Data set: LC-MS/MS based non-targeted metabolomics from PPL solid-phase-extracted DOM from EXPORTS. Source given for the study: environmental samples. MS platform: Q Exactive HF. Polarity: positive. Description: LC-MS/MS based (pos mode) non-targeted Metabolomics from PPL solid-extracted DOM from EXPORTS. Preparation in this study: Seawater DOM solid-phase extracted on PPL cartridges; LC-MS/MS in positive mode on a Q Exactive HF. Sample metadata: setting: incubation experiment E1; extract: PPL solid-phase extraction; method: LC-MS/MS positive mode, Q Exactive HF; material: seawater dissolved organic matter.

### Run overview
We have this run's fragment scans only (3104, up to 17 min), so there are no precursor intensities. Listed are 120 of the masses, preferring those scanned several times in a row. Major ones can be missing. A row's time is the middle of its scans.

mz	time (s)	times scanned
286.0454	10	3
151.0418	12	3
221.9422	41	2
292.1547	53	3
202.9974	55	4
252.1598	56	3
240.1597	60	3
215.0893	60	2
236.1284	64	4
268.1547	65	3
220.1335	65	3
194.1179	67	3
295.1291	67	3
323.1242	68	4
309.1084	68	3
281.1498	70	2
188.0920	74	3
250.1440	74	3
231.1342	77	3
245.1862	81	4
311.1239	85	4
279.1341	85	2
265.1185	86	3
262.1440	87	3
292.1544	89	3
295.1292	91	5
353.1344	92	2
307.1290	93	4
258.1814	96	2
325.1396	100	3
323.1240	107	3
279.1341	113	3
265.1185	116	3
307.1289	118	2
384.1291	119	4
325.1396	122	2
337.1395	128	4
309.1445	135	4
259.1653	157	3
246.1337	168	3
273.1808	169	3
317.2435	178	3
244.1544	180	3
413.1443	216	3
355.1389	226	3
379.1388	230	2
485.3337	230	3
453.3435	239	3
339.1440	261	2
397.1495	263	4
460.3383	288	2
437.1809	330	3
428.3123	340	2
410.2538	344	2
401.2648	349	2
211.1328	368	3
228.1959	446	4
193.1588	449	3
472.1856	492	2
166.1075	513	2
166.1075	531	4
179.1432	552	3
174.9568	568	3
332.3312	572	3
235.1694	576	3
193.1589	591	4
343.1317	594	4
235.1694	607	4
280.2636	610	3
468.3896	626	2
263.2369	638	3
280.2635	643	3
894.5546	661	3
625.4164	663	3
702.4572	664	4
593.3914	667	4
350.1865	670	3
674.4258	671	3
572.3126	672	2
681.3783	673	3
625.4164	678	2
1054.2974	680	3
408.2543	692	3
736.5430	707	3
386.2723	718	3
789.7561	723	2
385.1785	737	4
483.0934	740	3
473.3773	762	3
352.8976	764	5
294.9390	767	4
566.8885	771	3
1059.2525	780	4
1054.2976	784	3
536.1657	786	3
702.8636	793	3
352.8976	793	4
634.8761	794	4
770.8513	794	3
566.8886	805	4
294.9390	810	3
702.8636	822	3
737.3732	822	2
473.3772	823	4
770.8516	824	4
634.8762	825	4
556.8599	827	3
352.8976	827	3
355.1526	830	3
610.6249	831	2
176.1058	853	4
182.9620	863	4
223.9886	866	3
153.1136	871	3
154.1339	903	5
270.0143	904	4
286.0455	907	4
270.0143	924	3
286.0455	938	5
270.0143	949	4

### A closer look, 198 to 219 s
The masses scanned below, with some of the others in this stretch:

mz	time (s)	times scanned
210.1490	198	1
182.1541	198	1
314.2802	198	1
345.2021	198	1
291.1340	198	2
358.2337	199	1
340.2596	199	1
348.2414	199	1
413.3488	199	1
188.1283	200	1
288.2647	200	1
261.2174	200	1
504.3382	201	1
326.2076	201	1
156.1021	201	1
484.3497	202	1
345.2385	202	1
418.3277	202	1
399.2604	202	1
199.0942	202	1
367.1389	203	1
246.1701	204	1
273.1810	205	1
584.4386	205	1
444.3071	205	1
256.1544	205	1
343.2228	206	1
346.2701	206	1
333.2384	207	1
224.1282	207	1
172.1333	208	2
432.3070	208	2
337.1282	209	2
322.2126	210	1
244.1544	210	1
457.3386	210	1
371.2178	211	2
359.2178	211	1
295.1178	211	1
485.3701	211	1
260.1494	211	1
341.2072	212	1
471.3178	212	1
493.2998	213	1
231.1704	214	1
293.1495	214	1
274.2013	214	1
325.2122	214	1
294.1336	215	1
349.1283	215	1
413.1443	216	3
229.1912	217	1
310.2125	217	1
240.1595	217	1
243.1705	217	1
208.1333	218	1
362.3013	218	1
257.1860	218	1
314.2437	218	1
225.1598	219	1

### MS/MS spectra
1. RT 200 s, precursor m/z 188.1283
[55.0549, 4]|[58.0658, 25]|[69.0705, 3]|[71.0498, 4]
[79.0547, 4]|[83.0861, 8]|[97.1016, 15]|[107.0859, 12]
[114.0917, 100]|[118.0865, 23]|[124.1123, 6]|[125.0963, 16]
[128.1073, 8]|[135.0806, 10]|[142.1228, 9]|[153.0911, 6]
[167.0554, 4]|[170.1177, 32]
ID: Ion formula C9H18NO3+; adduct and structure open. (p = 1.00).
Annotated peaks:
- 58.0658 C3H8N+
- 71.0498 C4H7O+
- 83.0861 C6H11+
- 97.1016 C7H13+ (C2H5NO3 lost)
- 107.0859 C8H11+
- 114.0917 C6H12NO+ (C3H6O2 lost)
- 118.0865 C5H12NO2+ (C4H6O lost)
- 124.1123 C8H14N+ (CH2O2 + H2O lost)
- 125.0963 C8H13O+ (CH5NO2 lost)
- 128.1073 C7H14NO+ (C2H4O2 lost)
- 135.0806 C9H11O+ (2 H2O + NH3 lost)
- 142.1228 C8H16NO+ (CH2O2 lost)
- 153.0911 C9H13O2+ (H2O + NH3 lost)
- 170.1177 C9H16NO2+ (H2O lost)

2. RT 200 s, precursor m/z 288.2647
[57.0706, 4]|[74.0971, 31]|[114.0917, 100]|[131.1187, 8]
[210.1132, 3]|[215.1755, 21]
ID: Candidate ion formulas, none certain: C15H34N3O2+, score 0.69. Top candidate: [M+H]+ of C15H33N3O2. Under C15H34N3O2+: fragments: 215.1755 C11H23N2O2+, 131.1187 C6H15N2O+, 114.0917 C6H12NO+, 74.0971 C4H12N+. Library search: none.

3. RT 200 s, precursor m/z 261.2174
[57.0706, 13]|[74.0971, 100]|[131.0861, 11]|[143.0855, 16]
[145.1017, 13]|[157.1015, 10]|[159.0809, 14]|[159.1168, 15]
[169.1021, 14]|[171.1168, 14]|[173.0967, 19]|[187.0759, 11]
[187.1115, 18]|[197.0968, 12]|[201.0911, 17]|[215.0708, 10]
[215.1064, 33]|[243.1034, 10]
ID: Ion formula probably C13H29N2O3+. This scan alone may not settle the call.

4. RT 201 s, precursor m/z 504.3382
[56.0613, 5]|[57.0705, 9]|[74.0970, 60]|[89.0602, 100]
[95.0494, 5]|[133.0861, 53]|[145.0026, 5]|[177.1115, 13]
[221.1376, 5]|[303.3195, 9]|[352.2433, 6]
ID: Ion formula C22H50NO11+; adduct and structure open. (p = 0.99). Likely class: Organooxygen compounds.
Annotated peaks:
- 57.0705 C4H9+
- 89.0602 C4H9O2+
- 95.0494 C6H7O+
- 133.0861 C6H13O3+

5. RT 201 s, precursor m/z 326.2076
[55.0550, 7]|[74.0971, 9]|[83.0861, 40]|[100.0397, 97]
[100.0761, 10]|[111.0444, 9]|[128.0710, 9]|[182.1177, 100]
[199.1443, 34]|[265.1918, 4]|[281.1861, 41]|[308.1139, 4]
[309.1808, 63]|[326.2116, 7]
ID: Ion formula C16H28N3O4+; adduct and structure open. (p = 0.98). Likely class: Carboxylic acids and derivatives.
Annotated peaks:
- 55.0550 C4H7+
- 74.0971 C4H12N+
- 83.0861 C6H11+
- 100.0397 C4H6NO2+
- 100.0761 C5H10NO+
- 111.0444 C6H7O2+
- 128.0710 C6H10NO2+
- 182.1177 C10H16NO2+
- 199.1443 C10H19N2O2+
- 281.1861 C15H25N2O3+ (CH3NO lost)
- 309.1808 C16H25N2O4+ (NH3 lost)
- 326.2116 precursor

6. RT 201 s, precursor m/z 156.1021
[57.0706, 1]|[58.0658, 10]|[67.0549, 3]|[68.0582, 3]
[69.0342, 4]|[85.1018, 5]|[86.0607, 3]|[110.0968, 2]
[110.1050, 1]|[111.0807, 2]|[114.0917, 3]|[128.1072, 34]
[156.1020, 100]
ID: Ion C8H14NO2+, likely [M+H]+ of C8H13NO2; structure open. (p = 0.88).
Annotated peaks:
- 58.0658 C3H8N+ (C5H6O2 lost)
- 67.0549 C5H7+ (C3H7NO2 lost)
- 69.0342 C4H5O+ (C4H9NO lost)
- 85.1018 C6H13+ (C2HNO2 lost)
- 86.0607 C4H8NO+ (C4H6O lost)
- 110.0968 C7H12N+ (CH2O2 lost)
- 111.0807 C7H11O+ (CH3NO lost)
- 114.0917 C6H12NO+ (C2H2O lost)
- 128.1072 C7H14NO+ (CO lost)
- 156.1020 precursor
Possible structures for C8H13NO2 [M+H]+ (probability):
- 0.12 3,3,4,4-tetramethylpyrrolidine-2,5-dione, CC1(C)C(=O)NC(=O)C1(C)C
- 0.03 3-methyl-4-propan-2-ylpyrrolidine-2,5-dione, CC(C)C1C(=O)NC(=O)C1C
- 0.85 none of these

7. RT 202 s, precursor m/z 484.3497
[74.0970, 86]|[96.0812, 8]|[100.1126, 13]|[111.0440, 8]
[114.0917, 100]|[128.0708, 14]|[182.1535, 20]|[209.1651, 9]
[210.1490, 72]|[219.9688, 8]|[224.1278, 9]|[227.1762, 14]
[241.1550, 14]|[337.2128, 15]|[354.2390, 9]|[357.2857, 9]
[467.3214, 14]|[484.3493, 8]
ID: Ion C24H46N5O5+, likely [M+H]+ of C24H45N5O5; structure open. This scan alone may not settle the call. (p = 0.91).
Annotated peaks:
- 74.0970 C4H12N+
- 96.0812 C6H10N+
- 100.1126 C6H14N+
- 111.0440 C6H7O2+
- 114.0917 C6H12NO+
- 128.0708 C6H10NO2+
- 209.1651 C12H21N2O+
- 210.1490 C12H20NO2+
- 227.1762 C12H23N2O2+
- 241.1550 C12H21N2O3+
- 337.2128 C18H29N2O4+
- 354.2390 C18H32N3O4+
- 484.3493 precursor

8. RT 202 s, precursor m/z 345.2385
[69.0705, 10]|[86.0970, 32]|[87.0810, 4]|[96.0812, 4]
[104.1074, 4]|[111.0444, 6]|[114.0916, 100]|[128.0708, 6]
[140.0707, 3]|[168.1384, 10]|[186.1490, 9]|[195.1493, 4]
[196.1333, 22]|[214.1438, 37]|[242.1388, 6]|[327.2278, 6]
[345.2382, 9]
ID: Ion formula C17H33N2O5+; adduct and structure open. (p = 0.99). Likely class: Fatty Acyls.
Annotated peaks:
- 69.0705 C5H9+
- 86.0970 C5H12N+
- 87.0810 C5H11O+
- 104.1074 C5H14NO+
- 111.0444 C6H7O2+
- 114.0916 C6H12NO+
- 128.0708 C6H10NO2+
- 168.1384 C10H18NO+
- 186.1490 C10H20NO2+
- 196.1333 C11H18NO2+
- 214.1438 C11H20NO3+
- 242.1388 C12H20NO4+
- 327.2278 C17H31N2O4+ (H2O lost)
- 345.2382 precursor

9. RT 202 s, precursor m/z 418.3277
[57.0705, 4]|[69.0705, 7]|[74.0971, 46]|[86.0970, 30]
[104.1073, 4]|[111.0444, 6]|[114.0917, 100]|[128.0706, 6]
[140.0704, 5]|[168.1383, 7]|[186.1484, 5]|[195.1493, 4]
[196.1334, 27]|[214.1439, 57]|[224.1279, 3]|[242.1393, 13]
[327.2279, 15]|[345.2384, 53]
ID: By mass alone: 128.0706 C6H10NO2+, 114.0917 C6H12NO+, 111.0444 C6H7O2+, 86.0970 C5H12N+, 74.0971 C4H12N+, 69.0705 C5H9+. Often a marker: 86.0970 (leucine or isoleucine immonium); isomers are possible. Candidate ion formulas, none certain: C21H44N3O5+, score 0.10. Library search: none.

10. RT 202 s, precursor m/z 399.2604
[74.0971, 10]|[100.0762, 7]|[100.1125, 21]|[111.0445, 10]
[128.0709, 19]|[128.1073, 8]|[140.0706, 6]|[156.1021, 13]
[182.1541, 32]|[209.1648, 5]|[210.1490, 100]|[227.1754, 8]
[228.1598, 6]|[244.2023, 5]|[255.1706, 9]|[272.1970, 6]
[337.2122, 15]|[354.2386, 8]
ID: Ion C19H35N4O5+, likely [M+H]+ of C19H34N4O5; structure open. (p = 0.87). Likely class: Carboxylic acids and derivatives.
Annotated peaks:
- 74.0971 C4H12N+
- 100.0762 C5H10NO+
- 100.1125 C6H14N+
- 111.0445 C6H7O2+
- 128.0709 C6H10NO2+
- 128.1073 C7H14NO+
- 140.0706 C7H10NO2+
- 156.1021 C8H14NO2+
- 182.1541 C11H20NO+
- 209.1648 C12H21N2O+
- 210.1490 C12H20NO2+
- 227.1754 C12H23N2O2+
- 228.1598 C12H22NO3+
- 244.2023 C12H26N3O2+
- 255.1706 C13H23N2O3+
- 272.1970 C13H26N3O3+
- 337.2122 C18H29N2O4+ (CH6N2O lost)

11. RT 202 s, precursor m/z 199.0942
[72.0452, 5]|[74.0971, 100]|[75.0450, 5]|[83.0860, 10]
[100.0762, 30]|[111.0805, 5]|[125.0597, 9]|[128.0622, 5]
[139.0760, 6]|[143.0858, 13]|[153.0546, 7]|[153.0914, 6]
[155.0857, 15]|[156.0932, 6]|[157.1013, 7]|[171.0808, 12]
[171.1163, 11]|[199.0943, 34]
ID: By mass alone: 153.0546 C8H9O3+, 125.0597 C7H9O2+, 83.0860 C6H11+. No confident formula. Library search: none.

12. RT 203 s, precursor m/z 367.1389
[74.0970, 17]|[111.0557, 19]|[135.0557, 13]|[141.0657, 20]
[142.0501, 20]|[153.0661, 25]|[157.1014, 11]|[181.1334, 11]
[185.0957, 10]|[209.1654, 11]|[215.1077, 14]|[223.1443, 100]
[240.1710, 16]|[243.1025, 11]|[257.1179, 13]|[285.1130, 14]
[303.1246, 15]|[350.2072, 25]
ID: Ion C18H23O8+, likely [M+H]+ of C18H22O8; structure open. Some main peaks are unassigned, so the spectrum may be mixed.

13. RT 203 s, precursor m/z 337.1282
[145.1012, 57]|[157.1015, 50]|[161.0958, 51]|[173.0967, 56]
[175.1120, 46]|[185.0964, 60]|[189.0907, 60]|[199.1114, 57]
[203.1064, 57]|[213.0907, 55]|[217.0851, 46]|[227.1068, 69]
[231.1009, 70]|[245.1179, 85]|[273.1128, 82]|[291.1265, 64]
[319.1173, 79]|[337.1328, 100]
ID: Ion C17H21O7+, likely [M+H]+ of C17H20O7; structure open. (p = 0.78).
Annotated peaks:
- 145.1012 C11H13+
- 157.1015 C12H13+
- 161.0958 C11H13O+
- 173.0967 C12H13O+
- 175.1120 C12H15O+
- 185.0964 C13H13O+
- 189.0907 C12H13O2+
- 199.1114 C14H15O+
- 203.1064 C13H15O2+
- 213.0907 C14H13O2+
- 227.1068 C15H15O2+
- 245.1179 C15H17O3+ (C2H4O4 lost)
- 273.1128 C16H17O4+ (CH2O2 + H2O lost)
- 337.1328 precursor

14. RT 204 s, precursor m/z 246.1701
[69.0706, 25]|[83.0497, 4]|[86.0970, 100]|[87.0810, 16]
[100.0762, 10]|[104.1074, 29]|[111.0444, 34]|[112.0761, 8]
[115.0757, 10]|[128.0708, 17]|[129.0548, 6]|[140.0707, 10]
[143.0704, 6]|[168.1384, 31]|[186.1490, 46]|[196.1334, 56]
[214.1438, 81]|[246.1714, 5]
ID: Ion formula C12H24NO4+; adduct and structure open. (p = 1.00).
Annotated peaks:
- 69.0706 C5H9+
- 83.0497 C5H7O+
- 86.0970 C5H12N+
- 87.0810 C5H11O+
- 100.0762 C5H10NO+
- 104.1074 C5H14NO+
- 111.0444 C6H7O2+
- 112.0761 C6H10NO+
- 115.0757 C6H11O2+
- 128.0708 C6H10NO2+
- 129.0548 C6H9O3+
- 143.0704 C7H11O3+
- 168.1384 C10H18NO+ (C2H6O3 lost)
- 186.1490 C10H20NO2+ (C2H4O2 lost)
- 196.1334 C11H18NO2+
- 214.1438 C11H20NO3+ (CH4O lost)
- 246.1714 precursor

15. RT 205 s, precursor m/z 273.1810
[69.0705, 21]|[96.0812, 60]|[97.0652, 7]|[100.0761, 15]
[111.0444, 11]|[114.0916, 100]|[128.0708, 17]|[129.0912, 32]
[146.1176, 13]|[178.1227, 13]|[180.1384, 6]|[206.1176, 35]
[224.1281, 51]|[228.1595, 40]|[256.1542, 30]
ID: Ion formula C13H25N2O4+; adduct and structure open. (p = 1.00). Likely class: Fatty Acyls.
Annotated peaks:
- 69.0705 C5H9+
- 96.0812 C6H10N+
- 97.0652 C6H9O+
- 100.0761 C5H10NO+
- 111.0444 C6H7O2+
- 114.0916 C6H12NO+
- 128.0708 C6H10NO2+
- 129.0912 C7H13O2+
- 146.1176 C7H16NO2+
- 178.1227 C11H16NO+
- 180.1384 C11H18NO+ (C2H7NO3 lost)
- 206.1176 C12H16NO2+
- 224.1281 C12H18NO3+
- 228.1595 C12H22NO3+ (CH3NO lost)
- 256.1542 C13H22NO4+ (NH3 lost)

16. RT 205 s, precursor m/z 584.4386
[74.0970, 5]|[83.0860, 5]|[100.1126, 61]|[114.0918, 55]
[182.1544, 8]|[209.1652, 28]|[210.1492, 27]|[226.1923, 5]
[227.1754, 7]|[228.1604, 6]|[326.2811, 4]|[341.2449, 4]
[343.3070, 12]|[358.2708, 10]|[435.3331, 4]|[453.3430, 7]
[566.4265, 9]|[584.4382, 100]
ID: Ion C30H58N5O6+, likely [M+H]+ of C30H57N5O6; structure open. (p = 0.99). Likely class: Fatty Acyls.
Annotated peaks:
- 74.0970 C4H12N+
- 83.0860 C6H11+
- 100.1126 C6H14N+
- 114.0918 C6H12NO+
- 182.1544 C11H20NO+
- 209.1652 C12H21N2O+
- 210.1492 C12H20NO2+
- 226.1923 C12H24N3O+
- 227.1754 C12H23N2O2+
- 228.1604 C12H22NO3+
- 326.2811 C18H36N3O2+
- 341.2449 C18H33N2O4+
- 343.3070 C18H39N4O2+
- 358.2708 C18H36N3O4+
- 435.3331 C24H43N4O3+
- 584.4382 precursor

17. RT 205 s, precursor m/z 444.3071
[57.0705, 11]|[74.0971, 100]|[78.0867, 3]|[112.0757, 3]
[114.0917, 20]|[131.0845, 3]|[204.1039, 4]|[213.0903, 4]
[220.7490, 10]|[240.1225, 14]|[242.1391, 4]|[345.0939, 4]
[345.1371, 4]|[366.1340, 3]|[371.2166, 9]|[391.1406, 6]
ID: Ion C22H42N3O6+, likely [M+H]+ of C22H41N3O6; structure open. This scan alone may not settle the call. (p = 0.90).
Annotated peaks:
- 57.0705 C4H9+
- 74.0971 C4H12N+
- 114.0917 C6H12NO+
- 242.1391 C12H20NO4+

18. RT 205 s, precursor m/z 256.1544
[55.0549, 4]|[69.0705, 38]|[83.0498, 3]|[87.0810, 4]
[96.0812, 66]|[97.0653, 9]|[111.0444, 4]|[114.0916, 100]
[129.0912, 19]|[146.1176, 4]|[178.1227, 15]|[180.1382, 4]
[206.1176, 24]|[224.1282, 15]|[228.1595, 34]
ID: Ion formula C13H22NO4+; adduct and structure open. (p = 1.00). Likely class: Fatty Acyls.
Annotated peaks:
- 69.0705 C5H9+
- 96.0812 C6H10N+
- 97.0653 C6H9O+
- 114.0916 C6H12NO+
- 129.0912 C7H13O2+
- 178.1227 C11H16NO+ (C2H6O3 lost)
- 180.1382 C11H18NO+ (C2H4O3 lost)
- 206.1176 C12H16NO2+
- 224.1282 C12H18NO3+ (CH4O lost)
- 228.1595 C12H22NO3+ (CO lost)

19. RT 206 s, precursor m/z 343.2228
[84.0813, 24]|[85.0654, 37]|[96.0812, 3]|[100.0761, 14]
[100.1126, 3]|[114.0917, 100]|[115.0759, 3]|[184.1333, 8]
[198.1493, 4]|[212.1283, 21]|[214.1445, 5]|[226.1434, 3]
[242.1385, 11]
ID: Ion C17H31N2O5+, likely [M+H]+ of C17H30N2O5; structure open. (p = 0.90).
Annotated peaks:
- 84.0813 C5H10N+
- 85.0654 C5H9O+
- 100.0761 C5H10NO+
- 114.0917 C6H12NO+
- 184.1333 C10H18NO2+
- 212.1283 C11H18NO3+
- 214.1445 C11H20NO3+
- 242.1385 C12H20NO4+

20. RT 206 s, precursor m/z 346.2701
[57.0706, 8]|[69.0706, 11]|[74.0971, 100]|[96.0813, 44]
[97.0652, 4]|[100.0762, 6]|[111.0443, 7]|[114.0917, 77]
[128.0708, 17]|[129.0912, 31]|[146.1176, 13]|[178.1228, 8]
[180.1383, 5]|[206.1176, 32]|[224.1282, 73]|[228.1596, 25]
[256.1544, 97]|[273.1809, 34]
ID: Ion formula probably C17H36N3O4+. This scan alone may not settle the call. (p = 0.82).
Annotated peaks:
- 57.0706 C4H9+
- 69.0706 C5H9+
- 74.0971 C4H12N+
- 96.0813 C6H10N+
- 97.0652 C6H9O+
- 100.0762 C5H10NO+
- 111.0443 C6H7O2+
- 114.0917 C6H12NO+
- 128.0708 C6H10NO2+
- 129.0912 C7H13O2+
- 146.1176 C7H16NO2+
- 178.1228 C11H16NO+
- 180.1383 C11H18NO+
- 228.1596 C12H22NO3+
- 273.1809 C13H25N2O4+ (C4H11N lost)

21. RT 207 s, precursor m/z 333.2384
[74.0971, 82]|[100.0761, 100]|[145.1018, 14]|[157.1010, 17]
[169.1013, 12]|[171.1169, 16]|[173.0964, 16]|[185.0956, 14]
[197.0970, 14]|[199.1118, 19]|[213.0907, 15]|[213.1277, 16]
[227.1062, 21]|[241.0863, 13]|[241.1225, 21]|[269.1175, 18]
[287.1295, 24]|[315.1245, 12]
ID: By mass alone: 145.1018 C11H13+, 100.0761 C5H10NO+, 74.0971 C4H12N+. Candidate ion formulas, none certain: C16H33N2O5+, score 0.35. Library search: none.

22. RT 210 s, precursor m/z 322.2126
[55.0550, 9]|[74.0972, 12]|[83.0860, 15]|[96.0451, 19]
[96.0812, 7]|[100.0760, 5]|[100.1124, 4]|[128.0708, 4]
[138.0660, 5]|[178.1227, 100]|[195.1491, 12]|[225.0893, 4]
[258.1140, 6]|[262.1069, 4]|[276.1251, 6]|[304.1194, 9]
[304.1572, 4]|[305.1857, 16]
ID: Ion formula probably C17H28N3O3+. (p = 0.77).
Annotated peaks:
- 55.0550 C4H7+
- 74.0972 C4H12N+
- 83.0860 C6H11+
- 96.0451 C5H6NO+
- 96.0812 C6H10N+
- 100.0760 C5H10NO+
- 138.0660 C6H8N3O+
- 178.1227 C11H16NO+
- 195.1491 C11H19N2O+

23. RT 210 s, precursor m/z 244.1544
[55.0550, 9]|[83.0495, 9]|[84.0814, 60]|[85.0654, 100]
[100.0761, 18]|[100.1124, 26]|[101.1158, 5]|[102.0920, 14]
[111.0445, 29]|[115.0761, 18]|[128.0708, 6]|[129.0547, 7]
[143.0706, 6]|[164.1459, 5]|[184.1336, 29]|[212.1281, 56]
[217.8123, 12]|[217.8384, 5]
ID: Ion formula C12H22NO4+; adduct and structure open. (p = 1.00).
Annotated peaks:
- 55.0550 C4H7+
- 83.0495 C5H7O+
- 84.0814 C5H10N+
- 85.0654 C5H9O+
- 100.0761 C5H10NO+
- 100.1124 C6H14N+
- 102.0920 C5H12NO+
- 111.0445 C6H7O2+
- 115.0761 C6H11O2+
- 128.0708 C6H10NO2+
- 129.0547 C6H9O3+
- 143.0706 C7H11O3+
- 184.1336 C10H18NO2+ (C2H4O2 lost)
- 212.1281 C11H18NO3+ (CH4O lost)

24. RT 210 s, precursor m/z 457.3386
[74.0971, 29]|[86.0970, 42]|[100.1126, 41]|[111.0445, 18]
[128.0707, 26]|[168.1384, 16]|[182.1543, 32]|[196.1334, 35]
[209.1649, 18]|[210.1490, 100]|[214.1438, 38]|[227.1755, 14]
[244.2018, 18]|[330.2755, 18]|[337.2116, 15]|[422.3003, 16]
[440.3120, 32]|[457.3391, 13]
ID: Ion C23H45N4O5+, likely [M+H]+ of C23H44N4O5; structure open. (p = 0.86).
Annotated peaks:
- 74.0971 C4H12N+
- 86.0970 C5H12N+
- 100.1126 C6H14N+
- 111.0445 C6H7O2+
- 128.0707 C6H10NO2+
- 168.1384 C10H18NO+
- 182.1543 C11H20NO+
- 196.1334 C11H18NO2+
- 209.1649 C12H21N2O+
- 210.1490 C12H20NO2+
- 214.1438 C11H20NO3+
- 227.1755 C12H23N2O2+
- 244.2018 C12H26N3O2+
- 330.2755 C17H36N3O3+
- 440.3120 C23H42N3O5+ (NH3 lost)
- 457.3391 precursor

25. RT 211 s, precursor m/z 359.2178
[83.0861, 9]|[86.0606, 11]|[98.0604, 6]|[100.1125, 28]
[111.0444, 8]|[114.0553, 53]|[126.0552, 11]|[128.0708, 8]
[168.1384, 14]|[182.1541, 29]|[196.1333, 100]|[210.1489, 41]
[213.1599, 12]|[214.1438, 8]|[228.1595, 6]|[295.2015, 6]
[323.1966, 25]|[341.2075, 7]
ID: Ion C17H31N2O6+, likely [M+H]+ of C17H30N2O6; structure open. (p = 1.00).
Annotated peaks:
- 83.0861 C6H11+
- 86.0606 C4H8NO+
- 98.0604 C5H8NO+
- 100.1125 C6H14N+
- 111.0444 C6H7O2+
- 114.0553 C5H8NO2+
- 126.0552 C6H8NO2+
- 128.0708 C6H10NO2+
- 168.1384 C10H18NO+
- 182.1541 C11H20NO+
- 196.1333 C11H18NO2+
- 210.1489 C12H20NO2+
- 213.1599 C11H21N2O2+
- 214.1438 C11H20NO3+
- 228.1595 C12H22NO3+
- 323.1966 C17H27N2O4+ (2 H2O lost)
- 341.2075 C17H29N2O5+ (H2O lost)
Possible structures for C17H30N2O6 [M+H]+ (probability):
- 0.13 O=C(O)CCCCC(=O)NCCCCCCNC(=O)CCCC(=O)O (in silico)
- 0.87 none of these

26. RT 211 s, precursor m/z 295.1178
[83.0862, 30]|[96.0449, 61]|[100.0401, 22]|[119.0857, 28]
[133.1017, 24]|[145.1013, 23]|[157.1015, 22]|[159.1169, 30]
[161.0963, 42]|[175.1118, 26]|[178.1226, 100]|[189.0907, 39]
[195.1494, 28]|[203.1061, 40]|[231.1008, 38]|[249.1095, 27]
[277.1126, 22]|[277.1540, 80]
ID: Ion formula C15H19O6+; adduct and structure open. (p = 0.94).
Annotated peaks:
- 83.0862 C6H11+
- 119.0857 C9H11+
- 133.1017 C10H13+
- 145.1013 C11H13+
- 157.1015 C12H13+
- 159.1169 C12H15+
- 161.0963 C11H13O+
- 175.1118 C12H15O+
- 189.0907 C12H13O2+

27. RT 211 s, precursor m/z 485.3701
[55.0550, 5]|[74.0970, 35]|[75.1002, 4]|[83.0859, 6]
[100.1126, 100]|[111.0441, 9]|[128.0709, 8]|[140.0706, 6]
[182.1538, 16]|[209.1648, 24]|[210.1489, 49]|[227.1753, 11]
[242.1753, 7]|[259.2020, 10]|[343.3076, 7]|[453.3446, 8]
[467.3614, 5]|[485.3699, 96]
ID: Ion C25H49N4O5+, likely [M+H]+ of C25H48N4O5; structure open. (p = 0.98).
Annotated peaks:
- 55.0550 C4H7+
- 74.0970 C4H12N+
- 83.0859 C6H11+
- 100.1126 C6H14N+
- 111.0441 C6H7O2+
- 128.0709 C6H10NO2+
- 140.0706 C7H10NO2+
- 182.1538 C11H20NO+
- 209.1648 C12H21N2O+
- 210.1489 C12H20NO2+
- 227.1753 C12H23N2O2+
- 242.1753 C13H24NO3+
- 259.2020 C13H27N2O3+
- 343.3076 C18H39N4O2+
- 453.3446 C24H45N4O4+ (CH4O lost)
- 467.3614 C25H47N4O4+ (H2O lost)
- 485.3699 precursor

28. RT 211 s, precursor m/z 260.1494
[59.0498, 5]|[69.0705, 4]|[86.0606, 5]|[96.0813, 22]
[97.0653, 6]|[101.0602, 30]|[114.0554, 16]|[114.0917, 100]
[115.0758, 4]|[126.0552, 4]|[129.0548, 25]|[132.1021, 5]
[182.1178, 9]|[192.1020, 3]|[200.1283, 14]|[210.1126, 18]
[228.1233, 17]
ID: Ion C12H22NO5+, likely [M+H]+ of C12H21NO5; structure open. (p = 1.00). Likely class: Fatty Acyls.
Annotated peaks:
- 59.0498 C3H7O+
- 69.0705 C5H9+
- 86.0606 C4H8NO+
- 96.0813 C6H10N+
- 97.0653 C6H9O+
- 101.0602 C5H9O2+
- 114.0554 C5H8NO2+
- 114.0917 C6H12NO+
- 126.0552 C6H8NO2+
- 129.0548 C6H9O3+
- 132.1021 C6H14NO2+
- 182.1178 C10H16NO2+ (C2H6O3 lost)
- 200.1283 C10H18NO3+ (C2H4O2 lost)
- 210.1126 C11H16NO3+
- 228.1233 C11H18NO4+ (CH4O lost)

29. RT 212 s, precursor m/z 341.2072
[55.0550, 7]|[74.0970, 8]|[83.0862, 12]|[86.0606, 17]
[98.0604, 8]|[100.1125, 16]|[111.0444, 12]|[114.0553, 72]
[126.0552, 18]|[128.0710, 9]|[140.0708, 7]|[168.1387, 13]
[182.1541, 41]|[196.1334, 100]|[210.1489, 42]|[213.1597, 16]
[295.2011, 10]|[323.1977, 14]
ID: Elutes with scan 25, and together they fit one molecule, C17H30N2O6, as [M+H]+ there and [M+H-H2O]+ here. So this ion is probably C17H29N2O5+.
Annotated peaks:
- 55.0550 C4H7+
- 74.0970 C4H12N+
- 83.0862 C6H11+
- 86.0606 C4H8NO+
- 98.0604 C5H8NO+
- 100.1125 C6H14N+
- 111.0444 C6H7O2+
- 114.0553 C5H8NO2+
- 126.0552 C6H8NO2+
- 128.0710 C6H10NO2+
- 140.0708 C7H10NO2+
- 168.1387 C10H18NO+
- 182.1541 C11H20NO+
- 196.1334 C11H18NO2+
- 210.1489 C12H20NO2+
- 213.1597 C11H21N2O2+
- 323.1977 C17H27N2O4+ (H2O lost)

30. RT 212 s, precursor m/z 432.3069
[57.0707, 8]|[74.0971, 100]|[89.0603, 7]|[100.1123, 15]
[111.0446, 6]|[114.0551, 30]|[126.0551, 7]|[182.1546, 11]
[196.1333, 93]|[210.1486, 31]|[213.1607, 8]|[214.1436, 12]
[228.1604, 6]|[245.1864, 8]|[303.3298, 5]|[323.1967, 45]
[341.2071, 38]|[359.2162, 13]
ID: Ion formula probably C21H42N3O6+. (p = 0.58).
Annotated peaks:
- 57.0707 C4H9+
- 74.0971 C4H12N+
- 100.1123 C6H14N+
- 111.0446 C6H7O2+
- 114.0551 C5H8NO2+
- 126.0551 C6H8NO2+
- 182.1546 C11H20NO+
- 196.1333 C11H18NO2+
- 210.1486 C12H20NO2+
- 213.1607 C11H21N2O2+
- 214.1436 C11H20NO3+
- 228.1604 C12H22NO3+
- 245.1864 C12H25N2O3+

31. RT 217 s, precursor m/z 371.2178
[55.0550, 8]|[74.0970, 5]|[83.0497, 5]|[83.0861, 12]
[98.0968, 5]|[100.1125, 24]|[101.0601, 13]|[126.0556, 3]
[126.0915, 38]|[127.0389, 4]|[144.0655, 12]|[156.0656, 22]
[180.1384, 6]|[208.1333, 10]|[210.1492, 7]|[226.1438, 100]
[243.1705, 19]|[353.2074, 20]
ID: Ion C18H31N2O6+, likely [M+H]+ of C18H30N2O6; structure open. (p = 0.86).
Annotated peaks:
- 55.0550 C4H7+
- 74.0970 C4H12N+
- 83.0497 C5H7O+
- 83.0861 C6H11+
- 98.0968 C6H12N+
- 100.1125 C6H14N+
- 101.0601 C5H9O2+
- 126.0915 C7H12NO+
- 144.0655 C6H10NO3+
- 156.0656 C7H10NO3+
- 180.1384 C11H18NO+
- 208.1333 C12H18NO2+
- 210.1492 C12H20NO2+
- 226.1438 C12H20NO3+
- 243.1705 C12H23N2O3+
- 353.2074 C18H29N2O5+ (H2O lost)

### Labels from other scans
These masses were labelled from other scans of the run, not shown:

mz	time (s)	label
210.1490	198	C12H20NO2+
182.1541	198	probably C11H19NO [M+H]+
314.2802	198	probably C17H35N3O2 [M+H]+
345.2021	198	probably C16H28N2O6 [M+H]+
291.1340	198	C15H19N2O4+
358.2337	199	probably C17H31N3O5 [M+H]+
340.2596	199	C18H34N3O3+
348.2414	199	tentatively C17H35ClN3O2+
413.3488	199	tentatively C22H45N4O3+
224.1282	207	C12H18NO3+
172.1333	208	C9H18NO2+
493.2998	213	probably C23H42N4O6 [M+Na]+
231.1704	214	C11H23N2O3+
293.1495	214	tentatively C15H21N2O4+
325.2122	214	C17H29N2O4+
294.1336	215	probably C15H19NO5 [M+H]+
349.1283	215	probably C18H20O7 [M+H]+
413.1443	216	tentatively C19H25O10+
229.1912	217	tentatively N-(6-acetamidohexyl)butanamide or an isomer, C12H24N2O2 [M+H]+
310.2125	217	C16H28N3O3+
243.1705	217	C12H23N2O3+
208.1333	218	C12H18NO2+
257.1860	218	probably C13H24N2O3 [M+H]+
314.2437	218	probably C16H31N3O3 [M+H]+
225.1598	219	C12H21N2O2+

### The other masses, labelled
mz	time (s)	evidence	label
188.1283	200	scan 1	C9H18NO3+
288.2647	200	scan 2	unassigned
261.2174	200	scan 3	tentatively C13H29N2O3+
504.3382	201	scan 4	C22H50NO11+, in a PEG-type series, so probably a contaminant
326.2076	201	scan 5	C16H28N3O4+
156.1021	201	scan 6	probably C8H13NO2 [M+H]+
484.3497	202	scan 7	probably C24H45N5O5 [M+H]+
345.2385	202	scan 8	C17H33N2O5+
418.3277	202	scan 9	unassigned
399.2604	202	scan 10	probably C19H34N4O5 [M+H]+
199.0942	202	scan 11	unassigned
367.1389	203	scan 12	probably C18H22O8 [M+H]+ (the spectrum may be mixed)
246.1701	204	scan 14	C12H24NO4+
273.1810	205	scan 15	C13H25N2O4+
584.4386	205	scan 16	probably C30H57N5O6 [M+H]+
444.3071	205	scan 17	probably C22H41N3O6 [M+H]+
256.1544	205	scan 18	C13H22NO4+
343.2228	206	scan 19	probably C17H30N2O5 [M+H]+
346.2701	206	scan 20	tentatively C17H36N3O4+
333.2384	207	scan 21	unassigned
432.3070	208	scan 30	tentatively C21H42N3O6+
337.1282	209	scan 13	probably C17H20O7 [M+H]+
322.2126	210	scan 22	tentatively C17H28N3O3+
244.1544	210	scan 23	C12H22NO4+
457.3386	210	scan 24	probably C23H44N4O5 [M+H]+
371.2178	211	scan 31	probably C18H30N2O6 [M+H]+
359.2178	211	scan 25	probably C17H30N2O6 [M+H]+
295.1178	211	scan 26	C15H19O6+
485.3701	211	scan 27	probably C25H48N4O5 [M+H]+
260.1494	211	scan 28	probably C12H21NO5 [M+H]+
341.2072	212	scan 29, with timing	probably [M+H-H2O]+ of the molecule that gives 359.2178 (C17H30N2O6)
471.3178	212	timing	probably [M+H]+ of the molecule that gives 493.2998 (C23H42N4O6)
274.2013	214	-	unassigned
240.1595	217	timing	probably [M+H-NH3]+ of the molecule that gives 257.1860 (C13H24N2O3)
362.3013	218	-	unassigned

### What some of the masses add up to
- At 211 s, 2 masses probably come from one molecule, C17H30N2O6: 359.2178 [M+H]+ and 341.2072 [M+H-H2O]+.
- At 213 s, 2 masses probably come from one molecule, C23H42N4O6: 493.2998 [M+Na]+ and 471.3178 [M+H]+.
- At 218 s, 2 masses probably come from one molecule, C13H24N2O3: 257.1860 [M+H]+ and 240.1595 [M+H-NH3]+.